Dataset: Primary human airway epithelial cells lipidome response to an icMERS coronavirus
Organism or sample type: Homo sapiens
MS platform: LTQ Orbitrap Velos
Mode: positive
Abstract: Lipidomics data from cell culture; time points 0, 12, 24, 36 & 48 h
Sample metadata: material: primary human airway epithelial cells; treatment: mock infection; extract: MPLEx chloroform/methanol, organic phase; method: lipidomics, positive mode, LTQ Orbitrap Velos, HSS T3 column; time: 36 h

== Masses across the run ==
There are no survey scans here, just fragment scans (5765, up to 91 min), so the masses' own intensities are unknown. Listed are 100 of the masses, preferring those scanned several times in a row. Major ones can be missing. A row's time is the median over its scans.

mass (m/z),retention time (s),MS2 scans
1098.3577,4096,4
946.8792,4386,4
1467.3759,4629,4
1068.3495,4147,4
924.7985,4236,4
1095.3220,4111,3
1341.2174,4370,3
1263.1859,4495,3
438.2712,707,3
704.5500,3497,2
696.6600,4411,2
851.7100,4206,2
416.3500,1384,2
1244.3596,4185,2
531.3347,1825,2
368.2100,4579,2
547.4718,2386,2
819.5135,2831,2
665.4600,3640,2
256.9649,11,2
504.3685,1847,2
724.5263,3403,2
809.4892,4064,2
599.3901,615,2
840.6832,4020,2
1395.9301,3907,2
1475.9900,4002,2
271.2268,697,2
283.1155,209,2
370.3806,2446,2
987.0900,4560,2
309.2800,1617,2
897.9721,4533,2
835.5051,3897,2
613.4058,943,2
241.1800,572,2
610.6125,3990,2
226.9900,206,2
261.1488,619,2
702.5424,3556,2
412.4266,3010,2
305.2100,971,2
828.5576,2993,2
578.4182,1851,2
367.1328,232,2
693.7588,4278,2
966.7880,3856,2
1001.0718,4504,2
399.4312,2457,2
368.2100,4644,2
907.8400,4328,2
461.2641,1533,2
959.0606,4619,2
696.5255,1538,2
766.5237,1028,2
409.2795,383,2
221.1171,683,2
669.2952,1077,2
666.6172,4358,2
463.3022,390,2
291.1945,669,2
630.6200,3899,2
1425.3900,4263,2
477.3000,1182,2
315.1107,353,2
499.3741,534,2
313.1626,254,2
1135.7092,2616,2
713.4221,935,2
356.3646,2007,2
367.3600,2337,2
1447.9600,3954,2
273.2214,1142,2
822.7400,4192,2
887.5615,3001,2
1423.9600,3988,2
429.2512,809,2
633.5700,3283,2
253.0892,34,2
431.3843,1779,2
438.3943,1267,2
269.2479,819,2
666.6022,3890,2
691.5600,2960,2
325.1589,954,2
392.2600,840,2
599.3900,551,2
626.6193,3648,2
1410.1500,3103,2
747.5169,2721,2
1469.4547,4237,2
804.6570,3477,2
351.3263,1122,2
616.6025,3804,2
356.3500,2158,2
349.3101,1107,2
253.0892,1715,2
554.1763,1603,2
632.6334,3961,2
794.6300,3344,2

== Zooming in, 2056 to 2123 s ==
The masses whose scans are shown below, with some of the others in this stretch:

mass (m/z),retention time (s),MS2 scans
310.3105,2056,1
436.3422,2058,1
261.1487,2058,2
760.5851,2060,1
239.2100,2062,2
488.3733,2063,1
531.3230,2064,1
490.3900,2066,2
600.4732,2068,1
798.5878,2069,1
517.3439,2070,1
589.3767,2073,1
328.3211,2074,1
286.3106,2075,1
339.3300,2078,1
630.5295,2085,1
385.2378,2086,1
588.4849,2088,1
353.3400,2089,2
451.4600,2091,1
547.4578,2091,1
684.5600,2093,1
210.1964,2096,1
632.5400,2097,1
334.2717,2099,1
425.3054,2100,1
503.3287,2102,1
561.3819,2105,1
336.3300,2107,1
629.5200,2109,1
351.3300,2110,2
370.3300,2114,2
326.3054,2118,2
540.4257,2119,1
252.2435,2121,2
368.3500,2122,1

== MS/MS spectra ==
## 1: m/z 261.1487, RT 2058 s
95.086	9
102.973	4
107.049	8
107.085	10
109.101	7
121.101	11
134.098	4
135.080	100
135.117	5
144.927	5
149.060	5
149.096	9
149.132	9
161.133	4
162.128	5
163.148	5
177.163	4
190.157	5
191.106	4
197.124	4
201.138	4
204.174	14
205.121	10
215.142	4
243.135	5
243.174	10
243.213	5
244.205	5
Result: Composition C16H21O3+; not identified further.
Fragment ions:
- m/z 95.086 C7H11+
- m/z 107.049 C7H7O+
- m/z 107.085 C8H11+
- m/z 109.101 C8H13+
- m/z 121.101 C9H13+
- m/z 135.080 C9H11O+
- m/z 135.117 C10H15+
- m/z 149.060 C9H9O2+
- m/z 149.096 C10H13O+
- m/z 149.132 C11H17+
- m/z 163.148 C12H19+ (C4H2O3 lost)
- m/z 177.163 C13H21+ (C3O3 lost)
- m/z 191.106 C12H15O2+ (C4H6O lost)
- m/z 205.121 C13H17O2+ (C3H4O lost)

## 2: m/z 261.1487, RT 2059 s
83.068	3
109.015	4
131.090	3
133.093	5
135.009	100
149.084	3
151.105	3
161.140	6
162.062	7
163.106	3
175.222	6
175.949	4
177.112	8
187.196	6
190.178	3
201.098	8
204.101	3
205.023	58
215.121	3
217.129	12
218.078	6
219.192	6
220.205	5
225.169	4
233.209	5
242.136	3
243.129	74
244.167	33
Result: Composition C16H21O3+; not identified further. This scan alone may not settle the call. Some main peaks are unassigned, so the spectrum may be mixed.

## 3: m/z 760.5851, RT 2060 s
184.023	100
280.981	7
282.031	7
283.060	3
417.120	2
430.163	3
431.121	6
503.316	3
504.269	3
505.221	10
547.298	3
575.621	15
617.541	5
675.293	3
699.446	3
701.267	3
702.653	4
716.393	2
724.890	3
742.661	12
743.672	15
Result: Tentatively the lipid PC 34:1 (C42H82NO8P, [M+H]+).
Fragment ions:
- m/z 184.023 C7H6NO5+

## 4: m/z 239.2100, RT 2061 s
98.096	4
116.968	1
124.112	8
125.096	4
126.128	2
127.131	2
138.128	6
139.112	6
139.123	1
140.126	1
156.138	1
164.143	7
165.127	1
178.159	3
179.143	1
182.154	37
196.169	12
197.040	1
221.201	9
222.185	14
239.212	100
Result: Composition C14H27N2O+; not identified further.
Fragment ions:
- m/z 98.096 C6H12N+
- m/z 124.112 C8H14N+
- m/z 125.096 C8H13O+
- m/z 126.128 C8H16N+
- m/z 138.128 C9H16N+
- m/z 139.112 C9H15O+
- m/z 164.143 C11H18N+ (C3H9NO lost)
- m/z 178.159 C12H20N+ (C2H7NO lost)
- m/z 182.154 C11H20NO+ (C3H7N lost)
- m/z 196.169 C12H22NO+ (C2H5N lost)
- m/z 221.201 C14H25N2+ (H2O lost)
- m/z 222.185 C14H24NO+ (NH3 lost)
- m/z 239.212 C14H27N2O+ (precursor)

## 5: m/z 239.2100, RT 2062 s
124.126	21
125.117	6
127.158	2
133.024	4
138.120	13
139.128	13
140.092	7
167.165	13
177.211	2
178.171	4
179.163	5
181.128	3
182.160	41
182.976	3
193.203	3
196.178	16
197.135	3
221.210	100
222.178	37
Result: Composition C14H27N2O+; not identified further. This scan alone may not settle the call. Some main peaks are unassigned, so the spectrum may be mixed.

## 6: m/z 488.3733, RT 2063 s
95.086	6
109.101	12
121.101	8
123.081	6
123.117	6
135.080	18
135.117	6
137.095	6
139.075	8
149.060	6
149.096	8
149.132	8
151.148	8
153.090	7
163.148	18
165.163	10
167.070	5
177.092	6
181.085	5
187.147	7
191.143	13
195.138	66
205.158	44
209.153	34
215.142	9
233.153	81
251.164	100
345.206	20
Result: C30H50NO4+; most likely C30H46O4 as [M+NH4]+. No structure assigned.
Fragment ions:
- m/z 95.086 C7H11+
- m/z 109.101 C8H13+
- m/z 121.101 C9H13+
- m/z 123.081 C8H11O+
- m/z 123.117 C9H15+
- m/z 135.080 C9H11O+
- m/z 135.117 C10H15+
- m/z 137.095 C9H13O+
- m/z 139.075 C8H11O2+
- m/z 149.060 C9H9O2+
- m/z 149.096 C10H13O+
- m/z 149.132 C11H17+
- m/z 151.148 C11H19+
- m/z 153.090 C9H13O2+
- m/z 163.148 C12H19+
- m/z 165.163 C12H21+
- m/z 167.070 C9H11O3+
- m/z 177.092 C11H13O2+
- m/z 181.085 C10H13O3+
- m/z 187.147 C14H19+
- m/z 191.143 C13H19O+
- m/z 195.138 C12H19O2+
- m/z 205.158 C14H21O+
- m/z 209.153 C13H21O2+
- m/z 215.142 C15H19O+
- m/z 233.153 C15H21O2+
- m/z 251.164 C15H23O3+
- m/z 345.206 C21H29O4+

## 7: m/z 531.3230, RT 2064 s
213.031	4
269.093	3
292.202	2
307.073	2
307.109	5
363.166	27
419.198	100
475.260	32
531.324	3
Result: Tentative composition C31H48O5P+.
Fragment ions:
- m/z 213.031 C9H10O4P+
- m/z 307.109 C16H20O4P+
- m/z 419.198 C23H32O5P+
- m/z 475.260 C27H40O5P+ (C4H8 lost)
- m/z 531.324 C31H48O5P+ (precursor)

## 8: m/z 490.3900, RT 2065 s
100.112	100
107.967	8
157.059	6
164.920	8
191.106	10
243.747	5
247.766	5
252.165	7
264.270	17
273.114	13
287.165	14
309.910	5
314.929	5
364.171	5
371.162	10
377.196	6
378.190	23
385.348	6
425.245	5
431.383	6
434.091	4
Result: Tentative composition C30H52NO4+.
Fragment ions:
- m/z 100.112 C6H14N+
- m/z 191.106 C12H15O2+
- m/z 264.270 C18H34N+
- m/z 385.348 C27H45O+

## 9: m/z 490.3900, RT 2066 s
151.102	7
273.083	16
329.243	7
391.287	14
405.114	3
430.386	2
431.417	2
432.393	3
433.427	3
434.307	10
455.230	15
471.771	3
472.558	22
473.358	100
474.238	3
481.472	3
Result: Tentative composition C30H52NO4+.

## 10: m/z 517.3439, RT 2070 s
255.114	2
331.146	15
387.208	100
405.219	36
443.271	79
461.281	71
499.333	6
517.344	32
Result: Losses from the precursor: C4H8 to 461.281. Candidate ion formulas, none certain: C31H50O4P+, score 0.43; C33H45N2O3+, score 0.15.

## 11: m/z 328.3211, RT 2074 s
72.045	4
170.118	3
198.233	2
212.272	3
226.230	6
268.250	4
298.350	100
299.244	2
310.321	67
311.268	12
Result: Tentative composition C20H42NO2+.

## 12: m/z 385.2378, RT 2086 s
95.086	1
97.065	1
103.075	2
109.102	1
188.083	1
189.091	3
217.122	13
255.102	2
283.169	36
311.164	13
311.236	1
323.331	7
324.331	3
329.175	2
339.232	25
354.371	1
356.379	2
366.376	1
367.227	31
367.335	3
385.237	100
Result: Composition C24H33O4+; not identified further.
Fragment ions:
- m/z 103.075 C5H11O2+
- m/z 189.091 C12H13O2+
- m/z 217.122 C14H17O2+
- m/z 255.102 C16H15O3+
- m/z 283.169 C19H23O2+
- m/z 311.164 C20H23O3+ (C4H10O lost)
- m/z 329.175 C20H25O4+ (C4H8 lost)
- m/z 339.232 C23H31O2+ (CH2O2 lost)
- m/z 367.227 C24H31O3+ (H2O lost)
- m/z 385.237 C24H33O4+ (precursor)

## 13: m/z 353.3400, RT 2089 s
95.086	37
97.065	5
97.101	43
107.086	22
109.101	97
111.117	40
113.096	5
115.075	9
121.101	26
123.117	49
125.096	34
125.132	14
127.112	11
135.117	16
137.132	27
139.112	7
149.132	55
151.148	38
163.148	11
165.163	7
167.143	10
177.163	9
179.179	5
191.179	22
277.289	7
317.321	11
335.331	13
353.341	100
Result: C23H45O2+; most likely C23H44O2 as [M+H]+. No structure assigned.
Fragment ions:
- m/z 95.086 C7H11+
- m/z 97.065 C6H9O+
- m/z 97.101 C7H13+
- m/z 107.086 C8H11+
- m/z 109.101 C8H13+
- m/z 111.117 C8H15+
- m/z 113.096 C7H13O+
- m/z 115.075 C6H11O2+
- m/z 121.101 C9H13+
- m/z 123.117 C9H15+
- m/z 125.096 C8H13O+
- m/z 125.132 C9H17+
- m/z 127.112 C8H15O+
- m/z 135.117 C10H15+
- m/z 137.132 C10H17+
- m/z 139.112 C9H15O+
- m/z 149.132 C11H17+
- m/z 151.148 C11H19+
- m/z 163.148 C12H19+
- m/z 165.163 C12H21+
- m/z 167.143 C11H19O+
- m/z 177.163 C13H21+
- m/z 179.179 C13H23+
- m/z 191.179 C14H23+
- m/z 277.289 C20H37+ (C3H8O2 lost)
- m/z 317.321 C23H41+ (2 H2O lost)
- m/z 335.331 C23H43O+ (H2O lost)
- m/z 353.341 C23H45O2+ (precursor)

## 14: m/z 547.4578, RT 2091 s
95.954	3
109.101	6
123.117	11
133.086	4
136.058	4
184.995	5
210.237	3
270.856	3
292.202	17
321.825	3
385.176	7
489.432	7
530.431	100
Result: Losses from the precursor: NH3 to 530.431. Candidate ion formulas, none certain: C32H59N4O3+, score 0.85. Assuming C32H59N4O3+: assigned product ions: 530.431 C32H56N3O3+, 292.202 C16H26N3O2+, 123.117 C9H15+, 109.101 C8H13+.

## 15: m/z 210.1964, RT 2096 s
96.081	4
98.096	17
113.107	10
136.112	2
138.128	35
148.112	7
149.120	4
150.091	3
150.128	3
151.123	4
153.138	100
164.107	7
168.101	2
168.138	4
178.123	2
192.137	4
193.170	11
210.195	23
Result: C12H24N3+; most likely C12H23N3 as [M+H]+. No structure assigned.
Fragment ions:
- m/z 96.081 C6H10N+
- m/z 98.096 C6H12N+
- m/z 113.107 C6H13N2+ (C6H11N lost)
- m/z 138.128 C9H16N+ (C3H8N2 lost)
- m/z 153.138 C9H17N2+ (C3H7N lost)
- m/z 193.170 C12H21N2+ (NH3 lost)
- m/z 210.195 C12H24N3+ (precursor)

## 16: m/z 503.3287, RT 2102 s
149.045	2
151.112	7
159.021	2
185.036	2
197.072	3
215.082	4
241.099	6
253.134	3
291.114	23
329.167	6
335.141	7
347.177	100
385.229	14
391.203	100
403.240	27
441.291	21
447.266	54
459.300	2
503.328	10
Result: C30H48O4P+; most likely C30H47O4P as [M+H]+. No structure assigned. Class: Benzene and substituted derivatives.
Chance of each structure for C30H47O4P [M+H]+:
- bis(2,4-ditert-butylphenyl) 2-hydroxyethyl phosphite, CC(C)(C)c1ccc(OP(OCCO)Oc2ccc(C(C)(C)C)cc2C(C)(C)C)c(C(C)(C)C)c1 (0.42)
- other (0.58)
Fragment ions:
- m/z 151.112 C10H15O+
- m/z 241.099 C12H18O3P+
- m/z 291.114 C16H20O3P+
- m/z 335.141 C18H24O4P+
- m/z 347.177 C20H28O3P+
- m/z 391.203 C22H32O4P+
- m/z 403.240 C24H36O3P+
- m/z 447.266 C26H40O4P+ (C4H8 lost)
- m/z 503.328 C30H48O4P+ (precursor)

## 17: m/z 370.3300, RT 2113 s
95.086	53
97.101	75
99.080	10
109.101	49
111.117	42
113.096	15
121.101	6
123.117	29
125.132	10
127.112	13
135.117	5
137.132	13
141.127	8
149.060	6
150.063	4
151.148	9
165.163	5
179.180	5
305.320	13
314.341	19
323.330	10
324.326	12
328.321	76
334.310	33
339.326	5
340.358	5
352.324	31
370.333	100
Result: C22H44NO3+; most likely C22H43NO3 as [M+H]+. No structure assigned.
Fragment ions:
- m/z 95.086 C7H11+
- m/z 97.101 C7H13+
- m/z 99.080 C6H11O+
- m/z 109.101 C8H13+
- m/z 111.117 C8H15+
- m/z 113.096 C7H13O+
- m/z 121.101 C9H13+
- m/z 123.117 C9H15+
- m/z 125.132 C9H17+
- m/z 127.112 C8H15O+
- m/z 135.117 C10H15+
- m/z 137.132 C10H17+
- m/z 141.127 C9H17O+
- m/z 151.148 C11H19+
- m/z 165.163 C12H21+
- m/z 179.180 C13H23+
- m/z 314.341 C20H44NO+ (C2O2 lost)
- m/z 324.326 C21H42NO+ (CH2O2 lost)
- m/z 328.321 C20H42NO2+ (C2H2O lost)
- m/z 334.310 C22H40NO+ (2 H2O lost)
- m/z 352.324 C22H42NO2+ (H2O lost)
- m/z 370.333 C22H44NO3+ (precursor)

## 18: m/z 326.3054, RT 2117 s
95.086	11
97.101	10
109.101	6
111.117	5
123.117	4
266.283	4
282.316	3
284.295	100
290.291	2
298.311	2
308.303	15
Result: C20H40NO2+; most likely C20H39NO2 as [M+H]+. No structure assigned.
Fragment ions:
- m/z 95.086 C7H11+
- m/z 97.101 C7H13+
- m/z 109.101 C8H13+
- m/z 111.117 C8H15+
- m/z 266.283 C18H36N+ (C2H4O2 lost)
- m/z 284.295 C18H38NO+ (C2H2O lost)

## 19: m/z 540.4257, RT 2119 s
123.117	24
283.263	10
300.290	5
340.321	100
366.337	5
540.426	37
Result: C31H58NO6+; most likely C31H57NO6 as [M+H]+. No structure assigned. Class: Fatty Acyls.
Chance of each structure for C31H57NO6 [M+H]+:
- CCCCCCCCCCCCCCCC(=O)OCCN1C(C)(C)CC(OC(=O)CCC(=O)O)CC1(C)C (in silico) (0.22)
- other (0.78)
Fragment ions:
- m/z 123.117 C9H15+
- m/z 283.263 C18H35O2+
- m/z 300.290 C18H38NO2+
- m/z 340.321 C21H42NO2+
- m/z 366.337 C23H44NO2+
- m/z 540.426 C31H58NO6+ (precursor)

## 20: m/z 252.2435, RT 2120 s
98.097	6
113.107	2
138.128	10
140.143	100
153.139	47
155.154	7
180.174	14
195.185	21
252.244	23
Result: C15H30N3+; most likely C15H29N3 as [M+H]+. No structure assigned.
Fragment ions:
- m/z 98.097 C6H12N+
- m/z 138.128 C9H16N+
- m/z 140.143 C9H18N+
- m/z 153.139 C9H17N2+ (C6H13N lost)
- m/z 155.154 C9H19N2+ (C6H11N lost)
- m/z 180.174 C12H22N+ (C3H8N2 lost)
- m/z 195.185 C12H23N2+ (C3H7N lost)
- m/z 252.244 C15H30N3+ (precursor)

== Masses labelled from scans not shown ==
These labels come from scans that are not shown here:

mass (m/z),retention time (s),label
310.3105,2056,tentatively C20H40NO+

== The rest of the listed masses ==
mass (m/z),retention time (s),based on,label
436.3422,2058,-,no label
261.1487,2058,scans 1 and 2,C16H21O3+
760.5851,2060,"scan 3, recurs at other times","tentatively PC 34:1, C42H82NO8P [M+H]+ (perhaps background, or a peak's tail)"
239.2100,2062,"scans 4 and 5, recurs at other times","C14H27N2O+ (perhaps background, or a peak's tail)"
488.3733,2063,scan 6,probably C30H46O4 [M+NH4]+
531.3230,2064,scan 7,tentatively C31H48O5P+
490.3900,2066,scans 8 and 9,tentatively C30H52NO4+
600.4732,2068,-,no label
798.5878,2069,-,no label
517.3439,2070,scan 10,no label
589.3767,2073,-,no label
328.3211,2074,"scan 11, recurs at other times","tentatively C20H42NO2+ (perhaps background, or a peak's tail)"
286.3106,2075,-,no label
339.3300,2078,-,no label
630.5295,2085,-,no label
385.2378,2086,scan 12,C24H33O4+
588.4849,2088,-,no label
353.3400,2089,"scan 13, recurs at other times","probably C23H44O2 [M+H]+ (perhaps background, or a peak's tail)"
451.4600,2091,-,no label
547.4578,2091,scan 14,no label
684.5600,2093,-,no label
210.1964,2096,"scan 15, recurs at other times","probably C12H23N3 [M+H]+ (perhaps background, or a peak's tail)"
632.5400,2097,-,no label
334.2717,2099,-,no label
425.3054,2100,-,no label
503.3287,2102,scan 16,probably C30H47O4P [M+H]+
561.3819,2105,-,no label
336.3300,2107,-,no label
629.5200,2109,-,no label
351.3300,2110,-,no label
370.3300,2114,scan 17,probably C22H43NO3 [M+H]+
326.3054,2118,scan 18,probably C20H39NO2 [M+H]+
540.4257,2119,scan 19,probably C31H57NO6 [M+H]+
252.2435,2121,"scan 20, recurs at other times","probably C15H29N3 [M+H]+ (perhaps background, or a peak's tail)"
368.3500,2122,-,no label